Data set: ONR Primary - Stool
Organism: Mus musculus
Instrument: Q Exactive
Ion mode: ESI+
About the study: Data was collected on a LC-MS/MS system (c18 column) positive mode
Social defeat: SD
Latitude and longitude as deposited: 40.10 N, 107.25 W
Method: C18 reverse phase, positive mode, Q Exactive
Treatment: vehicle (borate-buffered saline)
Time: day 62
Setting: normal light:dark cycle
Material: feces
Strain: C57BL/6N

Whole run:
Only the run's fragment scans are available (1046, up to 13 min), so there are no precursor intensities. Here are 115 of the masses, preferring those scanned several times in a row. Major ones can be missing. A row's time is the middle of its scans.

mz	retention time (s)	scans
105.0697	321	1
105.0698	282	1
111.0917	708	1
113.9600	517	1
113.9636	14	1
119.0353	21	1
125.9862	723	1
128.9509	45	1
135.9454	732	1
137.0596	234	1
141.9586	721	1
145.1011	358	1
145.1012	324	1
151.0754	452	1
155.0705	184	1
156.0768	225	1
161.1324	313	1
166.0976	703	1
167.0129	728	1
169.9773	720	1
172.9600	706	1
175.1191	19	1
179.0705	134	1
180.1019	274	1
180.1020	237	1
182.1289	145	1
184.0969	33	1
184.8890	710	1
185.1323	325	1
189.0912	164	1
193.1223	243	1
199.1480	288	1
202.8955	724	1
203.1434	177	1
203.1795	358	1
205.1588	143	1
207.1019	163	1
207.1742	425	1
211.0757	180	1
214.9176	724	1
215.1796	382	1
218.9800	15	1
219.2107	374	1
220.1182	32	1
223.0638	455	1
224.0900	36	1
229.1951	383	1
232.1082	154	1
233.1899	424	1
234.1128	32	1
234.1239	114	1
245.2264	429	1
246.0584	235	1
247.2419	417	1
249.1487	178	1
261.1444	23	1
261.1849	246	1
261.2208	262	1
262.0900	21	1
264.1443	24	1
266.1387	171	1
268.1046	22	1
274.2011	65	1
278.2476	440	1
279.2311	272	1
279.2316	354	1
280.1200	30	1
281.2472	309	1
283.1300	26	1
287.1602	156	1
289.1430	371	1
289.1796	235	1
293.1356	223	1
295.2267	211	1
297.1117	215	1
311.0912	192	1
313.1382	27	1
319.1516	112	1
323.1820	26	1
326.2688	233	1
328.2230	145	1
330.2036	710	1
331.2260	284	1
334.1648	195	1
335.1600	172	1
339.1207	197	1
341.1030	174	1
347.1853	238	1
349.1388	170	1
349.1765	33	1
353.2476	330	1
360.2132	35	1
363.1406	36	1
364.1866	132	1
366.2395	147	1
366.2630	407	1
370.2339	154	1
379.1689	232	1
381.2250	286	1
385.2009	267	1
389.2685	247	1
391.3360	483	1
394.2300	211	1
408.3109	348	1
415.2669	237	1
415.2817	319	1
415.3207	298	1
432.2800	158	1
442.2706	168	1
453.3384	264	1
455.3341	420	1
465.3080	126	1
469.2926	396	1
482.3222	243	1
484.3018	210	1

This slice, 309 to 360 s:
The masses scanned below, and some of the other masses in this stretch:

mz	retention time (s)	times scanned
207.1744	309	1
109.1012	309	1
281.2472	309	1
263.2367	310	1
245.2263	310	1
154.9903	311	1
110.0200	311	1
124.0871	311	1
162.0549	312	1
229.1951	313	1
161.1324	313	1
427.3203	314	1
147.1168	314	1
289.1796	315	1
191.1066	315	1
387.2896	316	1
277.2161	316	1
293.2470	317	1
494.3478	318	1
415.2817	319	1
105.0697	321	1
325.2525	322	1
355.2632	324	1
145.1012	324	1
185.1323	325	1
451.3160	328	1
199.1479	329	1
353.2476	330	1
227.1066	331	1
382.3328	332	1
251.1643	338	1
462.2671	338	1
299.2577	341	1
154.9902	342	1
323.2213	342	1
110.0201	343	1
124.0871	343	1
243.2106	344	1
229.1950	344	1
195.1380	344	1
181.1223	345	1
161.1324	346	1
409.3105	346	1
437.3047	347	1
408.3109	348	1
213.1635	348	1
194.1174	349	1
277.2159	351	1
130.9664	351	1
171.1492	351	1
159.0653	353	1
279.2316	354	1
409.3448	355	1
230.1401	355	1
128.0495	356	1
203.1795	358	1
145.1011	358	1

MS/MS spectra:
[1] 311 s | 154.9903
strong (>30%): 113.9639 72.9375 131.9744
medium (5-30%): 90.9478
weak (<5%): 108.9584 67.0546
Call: Reads as inorganic or metal-containing ion.

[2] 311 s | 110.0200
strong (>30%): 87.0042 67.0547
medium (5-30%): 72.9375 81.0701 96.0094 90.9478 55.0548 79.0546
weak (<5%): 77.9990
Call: No formula scored well. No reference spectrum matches.

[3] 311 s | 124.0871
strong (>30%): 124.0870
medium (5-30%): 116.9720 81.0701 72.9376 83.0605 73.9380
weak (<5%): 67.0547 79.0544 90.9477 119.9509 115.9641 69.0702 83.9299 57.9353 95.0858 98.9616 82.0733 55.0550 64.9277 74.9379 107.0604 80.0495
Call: Composition C6H10N3+; not identified further.

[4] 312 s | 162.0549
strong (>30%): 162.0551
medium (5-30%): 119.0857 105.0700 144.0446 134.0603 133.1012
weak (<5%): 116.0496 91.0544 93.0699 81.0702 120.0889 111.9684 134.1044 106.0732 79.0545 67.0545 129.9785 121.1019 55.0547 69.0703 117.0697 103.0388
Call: Likely formula C9H7NO2 ([M+H]+, ion C9H8NO2+).

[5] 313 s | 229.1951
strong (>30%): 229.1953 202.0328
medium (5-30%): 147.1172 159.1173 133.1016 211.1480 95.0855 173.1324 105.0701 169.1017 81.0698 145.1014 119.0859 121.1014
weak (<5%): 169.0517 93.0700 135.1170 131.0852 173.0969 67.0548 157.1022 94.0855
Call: Best ion formula, uncertain: C17H25+.
Fragment ions: 67.0548 C5H7+ | 81.0698 C6H9+ | 93.0700 C7H9+ | 95.0855 C7H11+ | 105.0701 C8H9+ | 119.0859 C9H11+ | 121.1014 C9H13+ | 131.0852 C10H11+ | 133.1016 C10H13+ | 135.1170 C10H15+ | 145.1014 C11H13+ | 147.1172 C11H15+ | 157.1022 C12H13+ | 159.1173 C12H15+ | 173.1324 C13H17+ | 229.1953 C17H25+ (precursor)

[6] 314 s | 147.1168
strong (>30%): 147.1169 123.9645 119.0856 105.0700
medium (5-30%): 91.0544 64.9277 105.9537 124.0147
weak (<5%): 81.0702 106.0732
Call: Best ion formula, uncertain: C11H15+. May be an in-source fragment.
Fragment ions: 81.0702 C6H9+ | 91.0544 C7H7+ | 105.0700 C8H9+ | 119.0856 C9H11+ | 147.1169 C11H15+ (precursor)

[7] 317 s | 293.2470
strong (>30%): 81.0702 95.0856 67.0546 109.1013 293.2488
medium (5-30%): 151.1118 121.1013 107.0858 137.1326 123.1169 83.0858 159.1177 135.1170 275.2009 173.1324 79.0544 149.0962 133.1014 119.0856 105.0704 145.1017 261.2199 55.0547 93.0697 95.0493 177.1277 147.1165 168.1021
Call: A weak lead: FA 18:3 methyl ester, C19H32O2, [M+H]+.
Fragment ions: 55.0547 C4H7+ | 67.0546 C5H7+ | 79.0544 C6H7+ | 81.0702 C6H9+ | 83.0858 C6H11+ | 93.0697 C7H9+ | 95.0493 C6H7O+ | 95.0856 C7H11+ | 105.0704 C8H9+ | 107.0858 C8H11+ | 109.1013 C8H13+ | 119.0856 C9H11+ | 121.1013 C9H13+ | 123.1169 C9H15+ | 133.1014 C10H13+ | 135.1170 C10H15+ | 137.1326 C10H17+ | 145.1017 C11H13+ | 147.1165 C11H15+ | 149.0962 C10H13O+ | 151.1118 C10H15O+ | 159.1177 C12H15+ | 177.1277 C12H17O+ | 293.2488 C19H33O2+ (precursor)

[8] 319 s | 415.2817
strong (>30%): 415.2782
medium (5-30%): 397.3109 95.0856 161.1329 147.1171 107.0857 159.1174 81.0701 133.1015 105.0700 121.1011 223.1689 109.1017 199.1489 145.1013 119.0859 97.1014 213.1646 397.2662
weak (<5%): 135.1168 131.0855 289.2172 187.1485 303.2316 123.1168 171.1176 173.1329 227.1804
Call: Fragments with one fitting formula: 173.1329 C13H17+, 171.1176 C13H15+, 161.1329 C12H17+, 159.1174 C12H15+, 147.1171 C11H15+, 145.1013 C11H13+, 135.1168 C10H15+, 133.1015 C10H13+, 131.0855 C10H11+, 123.1168 C9H15+, 121.1011 C9H13+, 119.0859 C9H11+, 109.1017 C8H13+, 107.0857 C8H11+, 105.0700 C8H9+, 97.1014 C7H13+, 95.0856 C7H11+, 81.0701 C6H9+. No formula scored well. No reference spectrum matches.

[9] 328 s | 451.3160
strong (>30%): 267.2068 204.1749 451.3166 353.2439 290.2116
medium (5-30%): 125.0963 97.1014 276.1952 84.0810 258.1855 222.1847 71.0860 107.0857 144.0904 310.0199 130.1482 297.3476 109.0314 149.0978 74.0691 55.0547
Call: Likely formula C25H42N2O5 ([M+H]+, ion C25H43N2O5+).
Fragment ions: 55.0547 C4H7+ | 71.0860 C5H11+ | 84.0810 C5H10N+ | 97.1014 C7H13+ | 107.0857 C8H11+ | 125.0963 C8H13O+ | 204.1749 C14H22N+ | 222.1847 C14H24NO+ | 258.1855 C17H24NO+ | 267.2068 C15H27N2O2+ | 276.1952 C17H26NO2+ | 290.2116 C18H28NO2+ | 353.2439 C19H33N2O4+ | 451.3166 C25H43N2O5+ (precursor)

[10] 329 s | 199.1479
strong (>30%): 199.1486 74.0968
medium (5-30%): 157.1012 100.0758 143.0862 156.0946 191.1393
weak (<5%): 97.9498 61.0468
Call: Composition C15H19+; not identified further. This scan alone may not settle the call.

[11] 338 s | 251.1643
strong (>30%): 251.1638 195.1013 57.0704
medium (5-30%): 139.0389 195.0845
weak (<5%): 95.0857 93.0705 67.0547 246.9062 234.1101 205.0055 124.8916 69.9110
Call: [M+H]+ of C15H22O3; best candidate, uncertain: 3,5-Di-Tert-Butyl-4-Hydroxybenzoic Acid, CC(C)(C)c1cc(C(=O)O)cc(C(C)(C)C)c1O. Likely class: Benzene and substituted derivatives.
Fragment ions: 57.0704 C4H9+ | 67.0547 C5H7+ | 93.0705 C7H9+ | 95.0857 C7H11+ | 139.0389 C7H7O3+ | 195.1013 C11H15O3+ | 251.1638 C15H23O3+ (precursor)
Ranked candidates for C15H22O3 [M+H]+: 3,5-Di-Tert-Butyl-4-Hydroxybenzoic Acid, CC(C)(C)c1cc(C(=O)O)cc(C(C)(C)C)c1O: 0.69 | none of these: 0.31

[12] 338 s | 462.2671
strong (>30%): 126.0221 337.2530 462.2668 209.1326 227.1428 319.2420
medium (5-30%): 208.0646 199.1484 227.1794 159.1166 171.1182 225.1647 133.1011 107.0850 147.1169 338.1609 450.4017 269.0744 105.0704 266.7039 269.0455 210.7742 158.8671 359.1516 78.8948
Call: Best ion formula, uncertain: C26H40NO4S+.
Fragment ions: 105.0704 C8H9+ | 107.0850 C8H11+ | 126.0221 C2H8NO3S+ | 133.1011 C10H13+ | 147.1169 C11H15+ | 159.1166 C12H15+ | 199.1484 C15H19+ | 208.0646 C7H14NO4S+ | 209.1326 C16H17+ | 225.1647 C17H21+ | 227.1428 C16H19O+ | 227.1794 C17H23+ | 319.2420 C24H31+ | 337.2530 C24H33O+ | 462.2668 C26H40NO4S+ (precursor)

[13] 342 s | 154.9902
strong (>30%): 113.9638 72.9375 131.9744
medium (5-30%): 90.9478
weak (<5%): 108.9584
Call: Reads as inorganic or metal-containing ion.

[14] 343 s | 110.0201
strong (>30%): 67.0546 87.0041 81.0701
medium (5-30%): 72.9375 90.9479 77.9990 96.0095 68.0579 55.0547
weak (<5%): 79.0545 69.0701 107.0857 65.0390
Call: Reads as inorganic or metal-containing ion. This scan alone may not settle the call.

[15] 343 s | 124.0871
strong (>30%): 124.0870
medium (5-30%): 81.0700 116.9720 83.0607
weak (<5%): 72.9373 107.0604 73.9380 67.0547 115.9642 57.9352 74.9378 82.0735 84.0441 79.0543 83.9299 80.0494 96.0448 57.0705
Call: Composition C6H10N3+; not identified further.

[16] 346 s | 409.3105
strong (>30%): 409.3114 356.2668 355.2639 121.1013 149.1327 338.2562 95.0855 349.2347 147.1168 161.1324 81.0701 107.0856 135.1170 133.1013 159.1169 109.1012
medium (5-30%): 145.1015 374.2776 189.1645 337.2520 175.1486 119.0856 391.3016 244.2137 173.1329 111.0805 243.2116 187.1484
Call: Composition C28H41O2+; not identified further. This scan alone may not settle the call.
Fragment ions: 81.0701 C6H9+ | 95.0855 C7H11+ | 107.0856 C8H11+ | 109.1012 C8H13+ | 111.0805 C7H11O+ | 119.0856 C9H11+ | 121.1013 C9H13+ | 133.1013 C10H13+ | 135.1170 C10H15+ | 145.1015 C11H13+ | 147.1168 C11H15+ | 149.1327 C11H17+ | 159.1169 C12H15+ | 161.1324 C12H17+ | 173.1329 C13H17+ | 175.1486 C13H19+ | 187.1484 C14H19+ | 189.1645 C14H21+ | 243.2116 C18H27+ | 337.2520 C24H33O+ | 355.2639 C24H35O2+ | 391.3016 C28H39O+ | 409.3114 C28H41O2+ (precursor)

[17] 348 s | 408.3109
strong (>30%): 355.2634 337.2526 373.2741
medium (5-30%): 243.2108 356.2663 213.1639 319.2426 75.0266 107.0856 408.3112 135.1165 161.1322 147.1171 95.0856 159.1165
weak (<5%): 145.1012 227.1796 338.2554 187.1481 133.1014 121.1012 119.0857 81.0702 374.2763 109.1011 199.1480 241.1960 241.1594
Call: [M+NH4]+ of C24H38O4; a weak lead is 7alpha-hydroxy-3-oxo-5beta-cholan-24-oate, CC(CCC(=O)O)C1CCC2C3C(O)CC4CC(=O)CCC4(C)C3CCC12C or something close to it. Likely class: Steroids and steroid derivatives.
Fragment ions: 95.0856 C7H11+ | 107.0856 C8H11+ | 135.1165 C10H15+ | 145.1012 C11H13+ | 147.1171 C11H15+ | 159.1165 C12H15+ | 161.1322 C12H17+ | 213.1639 C16H21+ | 243.2108 C18H27+ | 319.2426 C24H31+ | 337.2526 C24H33O+ | 355.2634 C24H35O2+ | 373.2741 C24H37O3+ | 408.3112 C24H42NO4+ (precursor)

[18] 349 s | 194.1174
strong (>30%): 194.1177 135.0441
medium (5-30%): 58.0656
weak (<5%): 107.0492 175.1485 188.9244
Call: [M]+ of C11H16NO2; best candidate, uncertain: (4-carboxyphenyl)methyl-trimethylazanium, C[N+](C)(C)Cc1ccc(C(=O)O)cc1.
Fragment ions: 58.0656 C3H8N+ | 135.0441 C8H7O2+ | 194.1177 C11H16NO2+ (precursor)
Ranked candidates for C11H16NO2 [M]+: (4-carboxyphenyl)methyl-trimethylazanium, C[N+](C)(C)Cc1ccc(C(=O)O)cc1: 0.58 | (3-carboxyphenyl)methyl-trimethylazanium, C[N+](C)(C)Cc1cccc(C(=O)O)c1: 0.06 | none of these: 0.36

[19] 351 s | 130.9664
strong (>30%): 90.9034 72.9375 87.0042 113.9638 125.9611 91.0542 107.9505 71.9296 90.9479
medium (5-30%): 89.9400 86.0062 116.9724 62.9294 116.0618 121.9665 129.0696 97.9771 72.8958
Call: Reads as inorganic or metal-containing ion.

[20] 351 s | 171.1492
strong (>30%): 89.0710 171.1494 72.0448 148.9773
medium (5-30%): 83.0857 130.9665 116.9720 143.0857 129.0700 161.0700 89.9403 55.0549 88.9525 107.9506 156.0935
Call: [M+H]+ of C9H18N2O; best candidate, uncertain: 3-Cyclohexyl-1,1-dimethylurea, CN(C)C(=O)NC1CCCCC1.
Fragment ions: 55.0549 C4H7+ | 72.0448 C3H6NO+ | 83.0857 C6H11+ | 89.0710 C3H9N2O+ | 171.1494 C9H19N2O+ (precursor)
Ranked candidates for C9H18N2O [M+H]+: 3-Cyclohexyl-1,1-dimethylurea, CN(C)C(=O)NC1CCCCC1: 0.54 | none of these: 0.46

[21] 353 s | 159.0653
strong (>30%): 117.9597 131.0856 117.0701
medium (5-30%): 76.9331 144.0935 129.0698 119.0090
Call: Reads as inorganic or metal-containing ion. This scan alone may not settle the call.

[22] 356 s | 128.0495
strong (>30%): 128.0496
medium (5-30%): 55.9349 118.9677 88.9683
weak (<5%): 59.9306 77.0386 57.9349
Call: Best ion formula, uncertain: C9H6N+. This ion alone may not settle the call.

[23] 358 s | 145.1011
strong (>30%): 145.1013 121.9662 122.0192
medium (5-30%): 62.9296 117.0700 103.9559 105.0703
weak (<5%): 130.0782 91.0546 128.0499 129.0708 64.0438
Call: Composition C11H13+; not identified further. This scan alone may not settle the call. Some main peaks are unassigned, so the spectrum may be mixed.

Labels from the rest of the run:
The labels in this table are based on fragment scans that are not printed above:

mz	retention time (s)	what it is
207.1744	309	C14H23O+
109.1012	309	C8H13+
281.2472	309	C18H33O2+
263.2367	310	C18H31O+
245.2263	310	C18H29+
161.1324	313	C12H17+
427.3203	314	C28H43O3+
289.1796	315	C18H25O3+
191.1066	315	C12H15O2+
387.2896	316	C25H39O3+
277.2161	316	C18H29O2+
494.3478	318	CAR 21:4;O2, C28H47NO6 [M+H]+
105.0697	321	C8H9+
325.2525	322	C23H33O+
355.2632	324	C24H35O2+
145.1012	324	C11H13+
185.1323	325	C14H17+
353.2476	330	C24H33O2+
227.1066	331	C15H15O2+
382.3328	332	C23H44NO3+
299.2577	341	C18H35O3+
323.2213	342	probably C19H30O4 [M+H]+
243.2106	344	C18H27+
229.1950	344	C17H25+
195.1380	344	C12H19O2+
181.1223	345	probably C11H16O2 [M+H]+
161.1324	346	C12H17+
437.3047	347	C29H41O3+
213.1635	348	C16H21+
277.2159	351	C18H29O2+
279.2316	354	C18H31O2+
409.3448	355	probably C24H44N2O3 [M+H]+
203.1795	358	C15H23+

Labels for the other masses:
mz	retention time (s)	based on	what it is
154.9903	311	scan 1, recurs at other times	probably an inorganic or metal-containing ion (perhaps background, or a peak's tail)
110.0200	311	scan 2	not assigned
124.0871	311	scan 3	probably C6H10N3+
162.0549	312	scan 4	probably C9H7NO2 [M+H]+
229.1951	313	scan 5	tentatively C17H25+
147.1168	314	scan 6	tentatively C11H15+
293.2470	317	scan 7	tentatively FA 18:3 methyl ester, C19H32O2 [M+H]+
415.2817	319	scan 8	not assigned
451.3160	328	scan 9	probably C25H42N2O5 [M+H]+
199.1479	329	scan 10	probably C15H19+
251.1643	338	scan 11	tentatively 3,5-Di-Tert-Butyl-4-Hydroxybenzoic Acid, C15H22O3 [M+H]+, usually a lab contaminant
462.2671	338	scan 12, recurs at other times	tentatively C26H40NO4S+ (perhaps background, or a peak's tail)
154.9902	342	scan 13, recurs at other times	probably an inorganic or metal-containing ion (perhaps background, or a peak's tail)
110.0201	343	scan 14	probably an inorganic or metal-containing ion
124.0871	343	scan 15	probably C6H10N3+
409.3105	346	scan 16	probably C28H41O2+
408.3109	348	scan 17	tentatively 7alpha-hydroxy-3-oxo-5beta-cholan-24-oate or an isomer, C24H38O4 [M+NH4]+
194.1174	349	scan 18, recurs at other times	tentatively (4-carboxyphenyl)methyl-trimethylazanium, C11H16NO2 [M]+, usually a lab contaminant (perhaps background, or a peak's tail)
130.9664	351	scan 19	probably an inorganic or metal-containing ion
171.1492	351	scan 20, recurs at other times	tentatively 3-Cyclohexyl-1,1-dimethylurea, C9H18N2O [M+H]+ (perhaps background, or a peak's tail)
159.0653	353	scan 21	probably an inorganic or metal-containing ion
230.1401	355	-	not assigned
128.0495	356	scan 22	tentatively C9H6N+
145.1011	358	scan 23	probably C11H13+ (the spectrum may be mixed)